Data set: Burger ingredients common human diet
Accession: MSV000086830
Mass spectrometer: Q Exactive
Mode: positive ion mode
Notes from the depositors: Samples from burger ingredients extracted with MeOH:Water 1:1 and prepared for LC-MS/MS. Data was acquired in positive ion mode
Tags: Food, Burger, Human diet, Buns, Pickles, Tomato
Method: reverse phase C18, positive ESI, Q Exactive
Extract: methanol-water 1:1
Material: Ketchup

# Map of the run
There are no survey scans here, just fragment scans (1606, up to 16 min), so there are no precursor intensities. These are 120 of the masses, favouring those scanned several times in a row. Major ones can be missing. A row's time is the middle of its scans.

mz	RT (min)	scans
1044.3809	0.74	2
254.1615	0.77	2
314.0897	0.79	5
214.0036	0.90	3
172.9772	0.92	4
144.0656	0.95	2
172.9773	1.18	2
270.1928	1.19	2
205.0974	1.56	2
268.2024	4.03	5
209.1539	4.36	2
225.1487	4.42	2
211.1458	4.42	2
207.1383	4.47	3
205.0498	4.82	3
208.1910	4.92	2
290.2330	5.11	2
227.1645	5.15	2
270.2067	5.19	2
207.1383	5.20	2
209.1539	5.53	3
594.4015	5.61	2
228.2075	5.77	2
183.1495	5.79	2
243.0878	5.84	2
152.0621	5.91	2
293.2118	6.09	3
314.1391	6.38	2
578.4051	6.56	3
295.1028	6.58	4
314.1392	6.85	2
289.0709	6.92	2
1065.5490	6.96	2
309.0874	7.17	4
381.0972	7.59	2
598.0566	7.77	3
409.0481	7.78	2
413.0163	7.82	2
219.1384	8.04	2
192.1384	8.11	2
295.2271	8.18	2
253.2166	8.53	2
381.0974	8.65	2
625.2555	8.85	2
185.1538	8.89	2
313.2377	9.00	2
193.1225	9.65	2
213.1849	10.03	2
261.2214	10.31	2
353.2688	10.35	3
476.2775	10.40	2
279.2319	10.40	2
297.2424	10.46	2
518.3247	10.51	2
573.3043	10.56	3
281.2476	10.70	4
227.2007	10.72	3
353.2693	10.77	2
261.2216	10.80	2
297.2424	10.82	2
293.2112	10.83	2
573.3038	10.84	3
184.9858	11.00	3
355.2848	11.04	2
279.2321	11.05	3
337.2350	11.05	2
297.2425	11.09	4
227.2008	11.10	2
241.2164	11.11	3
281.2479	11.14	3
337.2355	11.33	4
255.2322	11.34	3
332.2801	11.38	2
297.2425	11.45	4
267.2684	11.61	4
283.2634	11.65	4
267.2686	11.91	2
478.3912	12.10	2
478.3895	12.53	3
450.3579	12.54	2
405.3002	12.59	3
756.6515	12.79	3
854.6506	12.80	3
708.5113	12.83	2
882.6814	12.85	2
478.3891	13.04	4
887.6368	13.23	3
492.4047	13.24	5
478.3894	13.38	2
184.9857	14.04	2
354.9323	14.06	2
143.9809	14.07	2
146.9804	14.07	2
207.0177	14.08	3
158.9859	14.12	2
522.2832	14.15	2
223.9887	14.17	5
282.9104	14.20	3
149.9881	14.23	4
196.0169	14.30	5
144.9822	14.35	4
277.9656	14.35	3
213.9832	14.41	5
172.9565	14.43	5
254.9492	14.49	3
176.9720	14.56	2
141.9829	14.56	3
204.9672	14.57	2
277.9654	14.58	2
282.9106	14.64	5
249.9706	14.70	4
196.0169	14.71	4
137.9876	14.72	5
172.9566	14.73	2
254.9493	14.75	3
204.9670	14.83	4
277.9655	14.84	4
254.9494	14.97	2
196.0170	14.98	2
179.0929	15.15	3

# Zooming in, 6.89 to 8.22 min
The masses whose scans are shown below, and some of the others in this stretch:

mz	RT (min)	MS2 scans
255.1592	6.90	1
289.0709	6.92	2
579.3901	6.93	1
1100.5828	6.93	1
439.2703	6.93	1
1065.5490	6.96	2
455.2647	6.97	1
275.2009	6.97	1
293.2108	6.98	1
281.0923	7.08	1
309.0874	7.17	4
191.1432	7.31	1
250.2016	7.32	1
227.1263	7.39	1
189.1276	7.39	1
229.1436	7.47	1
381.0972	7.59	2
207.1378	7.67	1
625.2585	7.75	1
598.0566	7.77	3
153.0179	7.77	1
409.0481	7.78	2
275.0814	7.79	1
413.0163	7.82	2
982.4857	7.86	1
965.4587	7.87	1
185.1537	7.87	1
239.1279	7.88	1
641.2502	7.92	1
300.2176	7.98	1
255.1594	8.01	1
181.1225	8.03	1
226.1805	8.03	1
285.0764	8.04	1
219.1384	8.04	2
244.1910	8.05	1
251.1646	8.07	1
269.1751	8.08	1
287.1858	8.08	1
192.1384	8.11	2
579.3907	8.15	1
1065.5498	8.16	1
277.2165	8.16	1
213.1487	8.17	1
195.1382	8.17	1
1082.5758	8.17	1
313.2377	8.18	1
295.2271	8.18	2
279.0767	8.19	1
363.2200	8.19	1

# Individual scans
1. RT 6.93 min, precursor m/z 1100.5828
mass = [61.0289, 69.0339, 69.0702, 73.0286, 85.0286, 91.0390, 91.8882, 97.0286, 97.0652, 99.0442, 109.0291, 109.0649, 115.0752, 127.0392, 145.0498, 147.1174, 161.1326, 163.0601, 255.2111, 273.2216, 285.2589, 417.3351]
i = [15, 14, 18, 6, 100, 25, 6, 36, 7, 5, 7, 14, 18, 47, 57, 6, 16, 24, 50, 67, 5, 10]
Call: Ion C51H90NO24+, likely [M+NH4]+ of C51H86O24; structure open.
Annotated peaks: 61.0289 C2H5O2+; 69.0339 C4H5O+; 69.0702 C5H9+; 73.0286 C3H5O2+; 85.0286 C4H5O2+; 91.0390 C3H7O3+; 97.0286 C5H5O2+; 97.0652 C6H9O+; 99.0442 C5H7O2+; 109.0291 C6H5O2+; 109.0649 C7H9O+; 115.0752 C6H11O2+; 127.0392 C6H7O3+; 145.0498 C6H9O4+; 147.1174 C11H15+; 161.1326 C12H17+; 163.0601 C6H11O5+; 255.2111 C19H27+; 273.2216 C19H29O+; 285.2589 C21H33+
Ranked candidates for C51H86O24 [M+NH4]+: CC(CCC1(O)OC2CC3C4CCC5CC(OC6OC(CO)C(OC7OC(CO)C(O)C(O)C7O)C(O)C6OC6OC(CO)C(O)C(O)C6O)CCC5(C)C4CCC3(C)C2C1C)COC1OC(CO)C(O)C(O)C1O 0.11; CC(CCC1(O)OC2CC3C4CCC5CC(OC6OC(CO)C(O)C(O)C6OC6OC(CO)C(OC7OC(CO)C(O)C(O)C7O)C(O)C6O)CCC5(C)C4CCC3(C)C2C1C)COC1OC(CO)C(O)C(O)C1O 0.08; Tomatoside A, CC(CCC1(O)OC2CC3C4CCC5CC(OC6OC(CO)C(OC7OC(CO)C(O)C(O)C7OC7OC(CO)C(O)C(O)C7O)C(O)C6O)CCC5(C)C4CCC3(C)C2C1C)COC1OC(CO)C(O)C(O)C1O 0.05; CC(CCC1(O)OC2CC3C4CCC5CC(OC6OC(CO)C(OC7OC(CO)C(O)C(O)C7O)C(OC7OC(CO)C(O)C(O)C7O)C6O)CCC5(C)C4CCC3(C)C2C1C)COC1OC(CO)C(O)C(O)C1O 0.04; CC(CCC1(O)OC2CC3C4CCC5CC(OC6OC(CO)C(OC7OC(CO)C(OC8OC(CO)C(O)C(O)C8O)C(O)C7O)C(O)C6O)CCC5(C)C4CCC3(C)C2C1C)COC1OC(CO)C(O)C(O)C1O 0.04; none of these 0.68

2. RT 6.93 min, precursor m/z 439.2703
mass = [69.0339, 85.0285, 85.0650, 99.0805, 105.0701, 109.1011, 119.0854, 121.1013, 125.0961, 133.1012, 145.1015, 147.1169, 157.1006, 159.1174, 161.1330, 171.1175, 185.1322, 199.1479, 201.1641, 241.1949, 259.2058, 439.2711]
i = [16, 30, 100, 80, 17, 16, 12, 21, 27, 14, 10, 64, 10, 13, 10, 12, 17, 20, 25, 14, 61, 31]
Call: Ion formula probably C24H39O7+.
Annotated peaks: 69.0339 C4H5O+; 85.0285 C4H5O2+; 85.0650 C5H9O+; 99.0805 C6H11O+; 105.0701 C8H9+; 109.1011 C8H13+; 119.0854 C9H11+; 121.1013 C9H13+; 125.0961 C8H13O+; 133.1012 C10H13+; 145.1015 C11H13+; 147.1169 C11H15+; 157.1006 C12H13+; 159.1174 C12H15+; 161.1330 C12H17+; 171.1175 C13H15+; 185.1322 C14H17+; 199.1479 C15H19+; 201.1641 C15H21+; 241.1949 C18H25+; 259.2058 C18H27O+; 439.2711 C24H39O7+ (precursor)

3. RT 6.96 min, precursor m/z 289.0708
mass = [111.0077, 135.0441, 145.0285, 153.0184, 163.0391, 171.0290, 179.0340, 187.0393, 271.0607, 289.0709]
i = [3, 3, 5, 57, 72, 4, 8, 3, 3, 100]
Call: Likely Eriodictyol, O=C1CC(c2ccc(O)c(O)c2)Oc2cc(O)cc(O)c21 or a close isomer (C15H12O6, [M+H]+). Class: Linear 1,3-diarylpropanoids.
Annotated peaks: 145.0285 C9H5O2+; 153.0184 C7H5O4+; 163.0391 C9H7O3+; 171.0290 C7H7O5+; 179.0340 C9H7O4+; 187.0393 C11H7O3+; 271.0607 C15H11O5+; 289.0709 C15H13O6+ (precursor)
Ranked candidates for C15H12O6 [M+H]+: Eriodictyol, O=C1CC(c2ccc(O)c(O)c2)Oc2cc(O)cc(O)c21 0.47; 2',3,4,4',6'-pentahydroxychalcone, O=C(C=Cc1ccc(O)c(O)c1)c1c(O)cc(O)cc1O 0.22; none of these 0.31

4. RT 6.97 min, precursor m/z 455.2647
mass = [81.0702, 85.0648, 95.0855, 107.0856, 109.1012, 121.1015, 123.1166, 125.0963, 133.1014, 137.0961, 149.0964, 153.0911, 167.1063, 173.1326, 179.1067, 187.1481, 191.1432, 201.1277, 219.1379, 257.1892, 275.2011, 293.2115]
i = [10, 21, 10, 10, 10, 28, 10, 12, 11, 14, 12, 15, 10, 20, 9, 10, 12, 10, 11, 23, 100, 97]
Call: Ion C24H39O8+, likely [M+H]+ of C24H38O8; structure open.
Annotated peaks: 81.0702 C6H9+; 85.0648 C5H9O+; 95.0855 C7H11+; 107.0856 C8H11+; 109.1012 C8H13+; 121.1015 C9H13+; 123.1166 C9H15+; 125.0963 C8H13O+; 133.1014 C10H13+; 137.0961 C9H13O+; 149.0964 C10H13O+; 153.0911 C9H13O2+; 167.1063 C10H15O2+; 173.1326 C13H17+; 179.1067 C11H15O2+; 187.1481 C14H19+; 191.1432 C13H19O+; 201.1277 C14H17O+; 219.1379 C14H19O2+; 275.2011 C18H27O2+; 293.2115 C18H29O3+

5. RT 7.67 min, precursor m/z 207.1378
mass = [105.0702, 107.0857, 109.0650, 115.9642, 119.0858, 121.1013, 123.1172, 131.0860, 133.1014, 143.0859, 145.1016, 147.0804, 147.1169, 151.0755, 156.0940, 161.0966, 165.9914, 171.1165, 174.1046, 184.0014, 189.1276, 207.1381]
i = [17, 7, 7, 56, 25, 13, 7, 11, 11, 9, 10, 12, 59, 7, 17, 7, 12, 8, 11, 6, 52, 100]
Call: Ion C13H19O2+, likely [M+H]+ of C13H18O2; structure open.
Annotated peaks: 105.0702 C8H9+; 107.0857 C8H11+; 109.0650 C7H9O+; 119.0858 C9H11+; 121.1013 C9H13+; 123.1172 C9H15+; 131.0860 C10H11+; 133.1014 C10H13+; 143.0859 C11H11+; 145.1016 C11H13+; 147.0804 C10H11O+; 147.1169 C11H15+; 151.0755 C9H11O2+; 156.0940 C12H12+•; 161.0966 C11H13O+; 171.1165 C13H15+; 174.1046 C12H14O+•; 189.1276 C13H17O+; 207.1381 C13H19O2+ (precursor)
Ranked candidates for C13H18O2 [M+H]+: CC1=CCC2(O1)C(C)=CC(=O)CC2(C)C 0.03; 4-Oxo-b-ionone, CC(=O)C=CC1=C(C)C(=O)CCC1(C)C 0.03; 3,5,5-trimethyl-4-[(E)-3-oxobut-1-enyl]cyclohex-2-en-1-one, CC(=O)C=CC1C(C)=CC(=O)CC1(C)C 0.03; C=C1C=CCC(C)(C)C1(O)C=CC(C)=O 0.03; none of these 0.88

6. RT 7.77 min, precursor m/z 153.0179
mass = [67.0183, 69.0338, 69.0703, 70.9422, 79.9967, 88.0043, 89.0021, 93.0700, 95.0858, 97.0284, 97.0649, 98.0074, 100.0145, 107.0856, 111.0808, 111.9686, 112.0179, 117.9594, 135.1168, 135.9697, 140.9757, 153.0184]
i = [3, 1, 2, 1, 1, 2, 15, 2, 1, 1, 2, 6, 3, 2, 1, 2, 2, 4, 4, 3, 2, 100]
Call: Ion formula probably C7H5O4+. This spectrum alone may not be enough to confirm it.

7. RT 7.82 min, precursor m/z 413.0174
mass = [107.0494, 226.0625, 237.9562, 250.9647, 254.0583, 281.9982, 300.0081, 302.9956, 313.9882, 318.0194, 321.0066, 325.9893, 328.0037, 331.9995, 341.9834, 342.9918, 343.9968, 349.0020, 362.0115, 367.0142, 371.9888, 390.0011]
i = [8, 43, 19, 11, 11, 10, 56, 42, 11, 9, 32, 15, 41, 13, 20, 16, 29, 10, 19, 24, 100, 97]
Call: Losses from the precursor: C6H10O5 to 250.9647. Fragments with one fitting formula: 107.0494 C7H7O+. No formula scored well. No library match.

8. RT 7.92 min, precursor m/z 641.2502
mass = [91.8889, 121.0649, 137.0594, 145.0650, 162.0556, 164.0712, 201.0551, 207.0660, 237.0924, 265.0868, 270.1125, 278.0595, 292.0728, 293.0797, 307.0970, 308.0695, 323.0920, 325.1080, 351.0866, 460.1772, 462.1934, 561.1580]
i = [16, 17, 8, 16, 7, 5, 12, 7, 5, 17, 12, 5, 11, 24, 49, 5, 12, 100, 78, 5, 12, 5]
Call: Ion C36H37N2O9+, likely [M+H]+ of C36H36N2O9; structure open. Class: 2-arylbenzofuran flavonoids.
Annotated peaks: 121.0649 C8H9O+; 137.0594 C8H9O2+; 145.0650 C10H9O+; 162.0556 C9H8NO2+; 164.0712 C9H10NO2+; 201.0551 C12H9O3+; 207.0660 C11H11O4+; 265.0868 C17H13O3+; 270.1125 C16H16NO3+; 292.0728 C18H12O4+•; 307.0970 C19H15O4+; 323.0920 C19H15O5+; 325.1080 C19H17O5+; 351.0866 C20H15O6+; 460.1772 C27H26NO6+; 462.1934 C27H28NO6+
Ranked candidates for C36H36N2O9 [M+H]+: COc1cc(C2Oc3c(OC)cc(C=CC(=O)NCC(O)c4ccc(O)cc4)cc3C2C(=O)NCCc2ccc(O)cc2)ccc1O (in silico) 0.06; COc1cc(C2Oc3c(OC)cc(C=CC(=O)NCCc4ccc(O)cc4)cc3C2C(=O)NCC(O)c2ccc(O)cc2)ccc1O (in silico) 0.06; none of these 0.88

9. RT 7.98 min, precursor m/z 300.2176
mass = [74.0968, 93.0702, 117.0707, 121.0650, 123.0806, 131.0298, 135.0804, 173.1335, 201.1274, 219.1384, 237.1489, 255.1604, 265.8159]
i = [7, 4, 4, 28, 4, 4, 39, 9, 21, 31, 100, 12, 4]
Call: Composition C16H30NO4+; not identified further.
Annotated peaks: 74.0968 C4H12N+; 93.0702 C7H9+; 117.0707 C9H9+; 121.0650 C8H9O+; 123.0806 C8H11O+; 135.0804 C9H11O+; 173.1335 C13H17+; 201.1274 C14H17O+; 219.1384 C14H19O2+; 237.1489 C14H21O3+

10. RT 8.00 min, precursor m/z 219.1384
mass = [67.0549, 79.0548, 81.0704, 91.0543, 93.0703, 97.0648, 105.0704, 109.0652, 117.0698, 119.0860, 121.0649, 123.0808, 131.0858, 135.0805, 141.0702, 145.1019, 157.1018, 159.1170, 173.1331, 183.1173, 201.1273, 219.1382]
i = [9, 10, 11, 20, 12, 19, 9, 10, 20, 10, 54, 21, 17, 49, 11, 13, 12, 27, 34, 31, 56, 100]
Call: Composition C14H19O2+; not identified further.
Annotated peaks: 67.0549 C5H7+; 79.0548 C6H7+; 81.0704 C6H9+; 91.0543 C7H7+; 93.0703 C7H9+; 97.0648 C6H9O+; 105.0704 C8H9+; 109.0652 C7H9O+; 117.0698 C9H9+; 119.0860 C9H11+; 121.0649 C8H9O+; 123.0808 C8H11O+; 131.0858 C10H11+; 135.0805 C9H11O+; 141.0702 C11H9+; 145.1019 C11H13+; 157.1018 C12H13+; 159.1170 C12H15+; 173.1331 C13H17+; 183.1173 C14H15+; 201.1273 C14H17O+; 219.1382 C14H19O2+ (precursor)

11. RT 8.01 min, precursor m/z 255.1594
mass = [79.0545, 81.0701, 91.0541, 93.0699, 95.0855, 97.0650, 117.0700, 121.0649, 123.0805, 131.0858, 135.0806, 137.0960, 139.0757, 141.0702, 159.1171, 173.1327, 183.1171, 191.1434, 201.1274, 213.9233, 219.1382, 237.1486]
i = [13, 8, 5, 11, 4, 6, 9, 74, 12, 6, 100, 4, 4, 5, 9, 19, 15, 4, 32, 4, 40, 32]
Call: Ion C14H23O4+, likely [M+H]+ of C14H22O4; structure open.
Annotated peaks: 79.0545 C6H7+; 81.0701 C6H9+; 91.0541 C7H7+; 93.0699 C7H9+; 95.0855 C7H11+; 97.0650 C6H9O+; 117.0700 C9H9+; 121.0649 C8H9O+; 123.0805 C8H11O+; 131.0858 C10H11+; 135.0806 C9H11O+; 137.0960 C9H13O+; 139.0757 C8H11O2+; 141.0702 C11H9+; 159.1171 C12H15+; 173.1327 C13H17+; 183.1171 C14H15+; 191.1434 C13H19O+; 201.1274 C14H17O+; 219.1382 C14H19O2+; 237.1486 C14H21O3+

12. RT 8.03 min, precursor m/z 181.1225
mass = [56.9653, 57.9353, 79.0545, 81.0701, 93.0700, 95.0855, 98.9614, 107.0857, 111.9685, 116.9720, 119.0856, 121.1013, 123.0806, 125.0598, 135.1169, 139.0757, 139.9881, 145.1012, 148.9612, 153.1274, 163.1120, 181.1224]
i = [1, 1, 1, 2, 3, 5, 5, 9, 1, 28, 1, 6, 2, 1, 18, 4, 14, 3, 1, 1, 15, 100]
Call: Likely Dihydroactinidiolide, CC1(C)CCCC2(C)OC(=O)C=C12 (C11H16O2, [M+H]+).
Annotated peaks: 81.0701 C6H9+; 93.0700 C7H9+; 95.0855 C7H11+; 107.0857 C8H11+; 121.1013 C9H13+; 123.0806 C8H11O+; 125.0598 C7H9O2+; 135.1169 C10H15+; 139.0757 C8H11O2+; 145.1012 C11H13+; 163.1120 C11H15O+; 181.1224 C11H17O2+ (precursor)
Ranked candidates for C11H16O2 [M+H]+: Dihydroactinidiolide, CC1(C)CCCC2(C)OC(=O)C=C12 0.84; none of these 0.16

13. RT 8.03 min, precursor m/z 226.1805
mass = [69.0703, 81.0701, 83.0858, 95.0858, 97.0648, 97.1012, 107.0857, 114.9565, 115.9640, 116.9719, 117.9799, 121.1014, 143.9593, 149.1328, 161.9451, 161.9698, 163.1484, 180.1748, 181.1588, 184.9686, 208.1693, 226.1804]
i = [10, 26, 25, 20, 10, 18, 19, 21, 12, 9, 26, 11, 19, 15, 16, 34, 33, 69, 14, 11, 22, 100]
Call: Composition C13H24NO2+; not identified further.
Annotated peaks: 69.0703 C5H9+; 81.0701 C6H9+; 83.0858 C6H11+; 95.0858 C7H11+; 97.0648 C6H9O+; 97.1012 C7H13+; 107.0857 C8H11+; 121.1014 C9H13+; 149.1328 C11H17+; 163.1484 C12H19+; 180.1748 C12H22N+; 181.1588 C12H21O+; 208.1693 C13H22NO+; 226.1804 C13H24NO2+ (precursor)
Ranked candidates: 13-amino-13-oxotridecanoic acid, NC(=O)CCCCCCCCCCCC(=O)O as [M+H-H2O]+ (in silico) 0.09; azacyclotetradecane-2,14-dione, O=C1CCCCCCCCCCCC(=O)N1 as [M+H]+ 0.05; none of these 0.86

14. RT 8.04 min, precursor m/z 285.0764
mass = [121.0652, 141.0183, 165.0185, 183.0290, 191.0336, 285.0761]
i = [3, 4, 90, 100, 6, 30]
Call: Ion C16H13O5+, likely [M+H]+ of C16H12O5; structure open.
Annotated peaks: 165.0185 C8H5O4+; 183.0290 C8H7O5+; 191.0336 C10H7O4+; 285.0761 C16H13O5+ (precursor)

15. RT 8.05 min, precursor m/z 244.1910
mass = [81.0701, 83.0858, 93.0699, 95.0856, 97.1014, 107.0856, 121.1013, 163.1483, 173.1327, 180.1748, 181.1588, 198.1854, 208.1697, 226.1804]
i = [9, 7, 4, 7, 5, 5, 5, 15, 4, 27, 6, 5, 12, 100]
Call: Ion C13H26NO3+, likely [M+H]+ of C13H25NO3; structure open. Class: Fatty Acyls.
Annotated peaks: 81.0701 C6H9+; 83.0858 C6H11+; 95.0856 C7H11+; 97.1014 C7H13+; 107.0856 C8H11+; 121.1013 C9H13+; 163.1483 C12H19+; 173.1327 C13H17+; 180.1748 C12H22N+; 181.1588 C12H21O+; 198.1854 C12H24NO+; 208.1697 C13H22NO+; 226.1804 C13H24NO2+
Ranked candidates for C13H25NO3 [M+H]+: 13-amino-13-oxotridecanoic acid, NC(=O)CCCCCCCCCCCC(=O)O (in silico) 0.21; none of these 0.79

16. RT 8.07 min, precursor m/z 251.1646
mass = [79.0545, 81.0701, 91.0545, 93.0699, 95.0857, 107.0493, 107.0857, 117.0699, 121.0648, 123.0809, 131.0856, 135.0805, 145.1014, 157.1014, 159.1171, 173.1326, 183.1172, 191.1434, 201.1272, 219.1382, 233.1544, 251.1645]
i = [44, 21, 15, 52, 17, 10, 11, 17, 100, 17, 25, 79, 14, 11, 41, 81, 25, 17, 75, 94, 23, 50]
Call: Composition C15H23O3+; not identified further.
Annotated peaks: 79.0545 C6H7+; 81.0701 C6H9+; 91.0545 C7H7+; 93.0699 C7H9+; 95.0857 C7H11+; 107.0493 C7H7O+; 107.0857 C8H11+; 117.0699 C9H9+; 121.0648 C8H9O+; 123.0809 C8H11O+; 131.0856 C10H11+; 135.0805 C9H11O+; 145.1014 C11H13+; 157.1014 C12H13+; 159.1171 C12H15+; 173.1326 C13H17+; 183.1172 C14H15+; 191.1434 C13H19O+; 201.1272 C14H17O+; 219.1382 C14H19O2+; 233.1544 C15H21O2+; 251.1645 C15H23O3+ (precursor)

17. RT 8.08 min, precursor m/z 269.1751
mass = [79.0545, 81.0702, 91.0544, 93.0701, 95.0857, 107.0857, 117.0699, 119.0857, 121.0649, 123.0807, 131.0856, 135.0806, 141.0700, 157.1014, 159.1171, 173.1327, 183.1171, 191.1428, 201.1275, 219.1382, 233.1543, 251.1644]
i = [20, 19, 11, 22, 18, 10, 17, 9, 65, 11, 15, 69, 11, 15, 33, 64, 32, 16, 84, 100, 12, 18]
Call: Composition C15H25O4+; not identified further.
Annotated peaks: 79.0545 C6H7+; 81.0702 C6H9+; 91.0544 C7H7+; 93.0701 C7H9+; 95.0857 C7H11+; 107.0857 C8H11+; 117.0699 C9H9+; 119.0857 C9H11+; 121.0649 C8H9O+; 123.0807 C8H11O+; 131.0856 C10H11+; 135.0806 C9H11O+; 141.0700 C11H9+; 157.1014 C12H13+; 159.1171 C12H15+; 173.1327 C13H17+; 183.1171 C14H15+; 191.1428 C13H19O+; 201.1275 C14H17O+; 219.1382 C14H19O2+; 233.1543 C15H21O2+; 251.1644 C15H23O3+

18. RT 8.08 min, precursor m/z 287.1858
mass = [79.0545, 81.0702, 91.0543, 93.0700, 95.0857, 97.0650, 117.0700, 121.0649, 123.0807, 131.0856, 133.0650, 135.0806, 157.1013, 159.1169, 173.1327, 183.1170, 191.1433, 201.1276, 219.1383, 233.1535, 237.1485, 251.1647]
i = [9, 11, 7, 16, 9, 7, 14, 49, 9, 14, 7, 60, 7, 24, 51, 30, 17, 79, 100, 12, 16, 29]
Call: Ion C15H27O5+, likely [M+H]+ of C15H26O5; structure open.
Annotated peaks: 79.0545 C6H7+; 81.0702 C6H9+; 91.0543 C7H7+; 93.0700 C7H9+; 95.0857 C7H11+; 97.0650 C6H9O+; 117.0700 C9H9+; 121.0649 C8H9O+; 123.0807 C8H11O+; 131.0856 C10H11+; 133.0650 C9H9O+; 135.0806 C9H11O+; 157.1013 C12H13+; 159.1169 C12H15+; 173.1327 C13H17+; 183.1170 C14H15+; 191.1433 C13H19O+; 201.1276 C14H17O+; 219.1383 C14H19O2+; 233.1535 C15H21O2+; 237.1485 C14H21O3+; 251.1647 C15H23O3+

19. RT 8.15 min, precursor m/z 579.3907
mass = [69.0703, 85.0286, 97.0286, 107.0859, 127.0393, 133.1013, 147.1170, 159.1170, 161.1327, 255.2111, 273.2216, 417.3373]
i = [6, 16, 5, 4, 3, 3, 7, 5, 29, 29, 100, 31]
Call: Likely Timosaponin a1, CC1CCC2(OC1)OC1CC3C4CCC5CC(OC6OC(CO)C(O)C(O)C6O)CCC5(C)C4CCC3(C)C1C2C or a close isomer (C33H54O8, [M+H]+).
Annotated peaks: 69.0703 C5H9+; 85.0286 C4H5O2+; 97.0286 C5H5O2+; 147.1170 C11H15+; 159.1170 C12H15+; 161.1327 C12H17+; 255.2111 C19H27+; 273.2216 C19H29O+; 417.3373 C27H45O3+
Ranked candidates: Timosaponin a1, CC1CCC2(OC1)OC1CC3C4CCC5CC(OC6OC(CO)C(O)C(O)C6O)CCC5(C)C4CCC3(C)C1C2C as [M+H]+ 0.25; Asparagoside B, CC(CCC1(O)OC2CC3C4CCC5CC(O)CCC5(C)C4CCC3(C)C2C1C)COC1OC(CO)C(O)C(O)C1O as [M+H-H2O]+ 0.05; CC1CCC2(OC1)OC1CC3C4CCC5CC(OC(O)C(O)=C(O)C(O)CCO)CCC5(C)C4CCC3(C)C1C2C as [M+H]+ 0.03; none of these 0.67

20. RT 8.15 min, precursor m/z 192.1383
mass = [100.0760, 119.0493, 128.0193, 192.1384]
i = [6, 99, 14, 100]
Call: Composition C12H18NO+; not identified further. Class: Benzene and substituted derivatives.
Annotated peaks: 100.0760 C5H10NO+; 119.0493 C8H7O+; 192.1384 C12H18NO+ (precursor)

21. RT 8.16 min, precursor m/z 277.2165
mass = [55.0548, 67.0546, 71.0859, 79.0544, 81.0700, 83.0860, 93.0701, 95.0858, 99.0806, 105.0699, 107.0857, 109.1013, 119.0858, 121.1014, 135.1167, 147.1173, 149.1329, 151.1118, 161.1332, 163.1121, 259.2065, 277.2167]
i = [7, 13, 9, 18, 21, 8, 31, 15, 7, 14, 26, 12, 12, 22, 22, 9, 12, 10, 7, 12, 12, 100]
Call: Composition C18H29O2+; not identified further.
Annotated peaks: 55.0548 C4H7+; 67.0546 C5H7+; 71.0859 C5H11+; 79.0544 C6H7+; 81.0700 C6H9+; 83.0860 C6H11+; 93.0701 C7H9+; 95.0858 C7H11+; 99.0806 C6H11O+; 105.0699 C8H9+; 107.0857 C8H11+; 109.1013 C8H13+; 119.0858 C9H11+; 121.1014 C9H13+; 135.1167 C10H15+; 147.1173 C11H15+; 149.1329 C11H17+; 151.1118 C10H15O+; 161.1332 C12H17+; 163.1121 C11H15O+; 259.2065 C18H27O+; 277.2167 C18H29O2+ (precursor)

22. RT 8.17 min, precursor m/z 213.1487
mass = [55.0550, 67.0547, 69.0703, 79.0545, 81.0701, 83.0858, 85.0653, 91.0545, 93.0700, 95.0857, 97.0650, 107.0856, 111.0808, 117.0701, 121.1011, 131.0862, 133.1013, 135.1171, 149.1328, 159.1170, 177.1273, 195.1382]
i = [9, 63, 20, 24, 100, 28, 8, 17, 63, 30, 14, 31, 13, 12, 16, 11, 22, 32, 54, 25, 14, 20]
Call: Composition C12H21O3+; not identified further.
Annotated peaks: 55.0550 C4H7+; 67.0547 C5H7+; 69.0703 C5H9+; 79.0545 C6H7+; 81.0701 C6H9+; 83.0858 C6H11+; 85.0653 C5H9O+; 91.0545 C7H7+; 93.0700 C7H9+; 95.0857 C7H11+; 97.0650 C6H9O+; 107.0856 C8H11+; 111.0808 C7H11O+; 117.0701 C9H9+; 121.1011 C9H13+; 131.0862 C10H11+; 133.1013 C10H13+; 135.1171 C10H15+; 149.1328 C11H17+; 159.1170 C12H15+; 177.1273 C12H17O+; 195.1382 C12H19O2+

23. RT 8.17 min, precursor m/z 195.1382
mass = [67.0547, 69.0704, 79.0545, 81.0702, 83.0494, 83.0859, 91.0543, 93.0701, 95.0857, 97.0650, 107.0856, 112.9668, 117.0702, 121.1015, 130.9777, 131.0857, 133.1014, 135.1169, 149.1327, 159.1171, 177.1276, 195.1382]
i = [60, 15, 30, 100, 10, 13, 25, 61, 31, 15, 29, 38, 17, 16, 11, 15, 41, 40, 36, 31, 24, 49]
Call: Composition C12H19O2+; not identified further.
Annotated peaks: 67.0547 C5H7+; 69.0704 C5H9+; 79.0545 C6H7+; 81.0702 C6H9+; 83.0494 C5H7O+; 83.0859 C6H11+; 91.0543 C7H7+; 93.0701 C7H9+; 95.0857 C7H11+; 97.0650 C6H9O+; 107.0856 C8H11+; 117.0702 C9H9+; 121.1015 C9H13+; 131.0857 C10H11+; 133.1014 C10H13+; 135.1169 C10H15+; 149.1327 C11H17+; 159.1171 C12H15+; 177.1276 C12H17O+; 195.1382 C12H19O2+ (precursor)

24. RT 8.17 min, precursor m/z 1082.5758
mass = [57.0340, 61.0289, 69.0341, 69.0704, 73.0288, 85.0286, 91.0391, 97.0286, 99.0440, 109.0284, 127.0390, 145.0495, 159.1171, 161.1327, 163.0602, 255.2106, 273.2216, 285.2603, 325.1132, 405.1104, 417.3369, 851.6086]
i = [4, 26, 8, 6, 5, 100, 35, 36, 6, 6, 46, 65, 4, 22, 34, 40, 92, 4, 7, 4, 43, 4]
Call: [M+NH4]+ of C51H84O23; a weak lead is CC1CCC2(OC1)OC1CC3C4CCC5CC(OC6OC(CO)C(OC7OC(COC8OC(CO)C(O)C(O)C8O)C(O)C(O)C7OC7OC(CO)C(O)C(O)C7O)C(O)C6O)CCC5(C)C4CCC3(C)C1C2C or something close to it.
Annotated peaks: 57.0340 C3H5O+; 61.0289 C2H5O2+; 69.0341 C4H5O+; 69.0704 C5H9+; 73.0288 C3H5O2+; 85.0286 C4H5O2+; 91.0391 C3H7O3+; 97.0286 C5H5O2+; 99.0440 C5H7O2+; 109.0284 C6H5O2+; 127.0390 C6H7O3+; 145.0495 C6H9O4+; 159.1171 C12H15+; 161.1327 C12H17+; 163.0602 C6H11O5+; 255.2106 C19H27+; 273.2216 C19H29O+; 325.1132 C12H21O10+; 417.3369 C27H45O3+

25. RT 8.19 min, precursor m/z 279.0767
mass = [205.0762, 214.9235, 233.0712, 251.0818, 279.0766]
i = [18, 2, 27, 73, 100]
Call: Ion C16H11N2O3+, likely [M+H]+ of C16H10N2O3; structure open.
Annotated peaks: 205.0762 C14H9N2+; 233.0712 C15H9N2O+; 251.0818 C15H11N2O2+; 279.0766 C16H11N2O3+ (precursor)
Ranked candidates for C16H10N2O3 [M+H]+: 1-(furan-3-yl)-9H-pyrido[3,4-b]indole-3-carboxylic acid, O=C(O)c1cc2c([nH]c3ccccc32)c(-c2ccoc2)n1 0.24; Dehydroxymethylflazine, O=C(O)c1cc2c([nH]c3ccccc32)c(-c2ccco2)n1 0.23; O=C(O)C(=O)c1c[nH]c2c1ccc1c3ccccc3[nH]c12 0.04; 11-oxo-5,10-dihydroindolo[3,2-b]quinoline-9-carboxylic acid, O=C(O)c1cccc2c1[nH]c1c(=O)c3ccccc3[nH]c12 0.03; none of these 0.46

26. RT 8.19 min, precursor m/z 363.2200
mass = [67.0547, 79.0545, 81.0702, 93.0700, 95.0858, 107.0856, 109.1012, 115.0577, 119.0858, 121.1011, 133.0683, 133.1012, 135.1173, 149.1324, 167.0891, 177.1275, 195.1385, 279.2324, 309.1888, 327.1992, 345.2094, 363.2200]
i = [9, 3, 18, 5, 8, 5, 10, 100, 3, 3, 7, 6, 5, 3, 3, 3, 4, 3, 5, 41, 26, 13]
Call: Losses from the precursor: H2O to 345.2094, 2 H2O to 327.1992. Formula candidates: C18H35O5S+ 0.55. The first would be C18H34O5S as [M+H]+. Under C18H35O5S+: assigned ions: 345.2094 C18H33O4S+, 327.1992 C18H31O3S+, 309.1888 C18H29O2S+, 135.1173 C10H15+, 133.1012 C10H13+, 133.0683 C6H13OS+, 115.0577 C6H11S+, 109.1012 C8H13+, 107.0856 C8H11+, 95.0858 C7H11+, 93.0700 C7H9+, 81.0702 C6H9+, 67.0547 C5H7+. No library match.

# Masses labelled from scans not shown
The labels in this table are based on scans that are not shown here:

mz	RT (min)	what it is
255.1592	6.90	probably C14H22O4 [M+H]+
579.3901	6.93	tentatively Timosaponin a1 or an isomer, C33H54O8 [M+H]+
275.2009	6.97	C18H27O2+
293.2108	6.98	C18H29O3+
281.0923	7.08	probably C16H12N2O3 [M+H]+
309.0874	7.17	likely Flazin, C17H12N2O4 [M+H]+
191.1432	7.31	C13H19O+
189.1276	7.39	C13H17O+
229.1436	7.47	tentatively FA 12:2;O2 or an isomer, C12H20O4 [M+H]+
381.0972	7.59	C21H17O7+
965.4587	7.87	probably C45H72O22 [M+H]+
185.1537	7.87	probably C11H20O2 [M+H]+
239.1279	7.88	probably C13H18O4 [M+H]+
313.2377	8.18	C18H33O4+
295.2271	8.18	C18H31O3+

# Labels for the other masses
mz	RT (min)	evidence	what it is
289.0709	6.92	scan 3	likely Eriodictyol or an isomer, C15H12O6 [M+H]+
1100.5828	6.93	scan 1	probably C51H86O24 [M+NH4]+
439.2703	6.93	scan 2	tentatively C24H39O7+
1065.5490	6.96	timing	probably [M+H-H2O]+ of the molecule that gives 1100.5828 (C51H86O24)
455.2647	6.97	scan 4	probably C24H38O8 [M+H]+
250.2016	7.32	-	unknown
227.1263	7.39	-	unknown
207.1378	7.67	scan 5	probably C13H18O2 [M+H]+
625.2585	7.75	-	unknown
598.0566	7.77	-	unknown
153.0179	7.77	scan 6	tentatively C7H5O4+
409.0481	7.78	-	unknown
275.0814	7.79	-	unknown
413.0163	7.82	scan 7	unknown
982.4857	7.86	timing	probably [M+NH4]+ of the molecule that gives 965.4587 (C45H72O22)
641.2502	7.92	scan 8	probably C36H36N2O9 [M+H]+
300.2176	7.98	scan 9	C16H30NO4+
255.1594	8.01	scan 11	probably C14H22O4 [M+H]+
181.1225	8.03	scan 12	likely Dihydroactinidiolide, C11H16O2 [M+H]+
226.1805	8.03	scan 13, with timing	probably [M+H-H2O]+ of the molecule that gives 244.1910 (C13H25NO3)
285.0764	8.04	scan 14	probably C16H12O5 [M+H]+
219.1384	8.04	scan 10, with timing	probably [M+H-2H2O]+ of the molecule that gives 255.1594 (C14H22O4)
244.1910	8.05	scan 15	probably C13H25NO3 [M+H]+
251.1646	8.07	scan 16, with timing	probably [M+H-2H2O]+ of the molecule that gives 287.1858 (C15H26O5)
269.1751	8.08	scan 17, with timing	probably [M+H-H2O]+ of the molecule that gives 287.1858 (C15H26O5)
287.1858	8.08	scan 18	probably C15H26O5 [M+H]+
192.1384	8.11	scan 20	C12H18NO+
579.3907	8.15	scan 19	likely Timosaponin a1 or an isomer, C33H54O8 [M+H]+
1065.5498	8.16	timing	probably [M+H]+ of the molecule that gives 1082.5758 (C51H84O23)
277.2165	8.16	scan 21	C18H29O2+
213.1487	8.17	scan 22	C12H21O3+
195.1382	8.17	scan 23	C12H19O2+
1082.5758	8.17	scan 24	tentatively CC1CCC2(OC1)OC1CC3C4CCC5CC(OC6OC(CO)C(OC7OC(COC8OC(CO)C(O)C(O)C8O)C(O)C(O)C7OC7OC(CO)C(O)C(O)C7O)C(O)C6O)CCC5(C)C4CCC3(C)C1C2C or an isomer, C51H84O23 [M+NH4]+
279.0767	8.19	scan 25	probably C16H10N2O3 [M+H]+
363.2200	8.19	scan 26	unknown

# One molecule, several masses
- At 6.93 min, 2 masses probably come from one molecule, C51H86O24: 1100.5828 [M+NH4]+ and 1065.5490 [M+H-H2O]+.
- At 7.87 min, 2 masses probably come from one molecule, C45H72O22: 965.4587 [M+H]+ and 982.4857 [M+NH4]+.
- At 8.01 min, 2 masses probably come from one molecule, C14H22O4: 255.1594 [M+H]+ and 219.1384 [M+H-2H2O]+.
- At 8.05 min, 2 masses probably come from one molecule, C13H25NO3: 244.1910 [M+H]+ and 226.1805 [M+H-H2O]+.
- At 8.08 min, 3 masses probably come from one molecule, C15H26O5: 287.1858 [M+H]+, 269.1751 [M+H-H2O]+ and 251.1646 [M+H-2H2O]+.
- At 8.17 min, 2 masses probably come from one molecule, tentatively CC1CCC2(OC1)OC1CC3C4CCC5CC(OC6OC(CO)C(OC7OC(COC8OC(CO)C(O)C(O)C8O)C(O)C(O)C7OC7OC(CO)C(O)C(O)C7O)C(O)C6O)CCC5(C)C4CCC3(C)C1C2C or an isomer (C51H84O23): 1082.5758 [M+NH4]+ and 1065.5498 [M+H]+.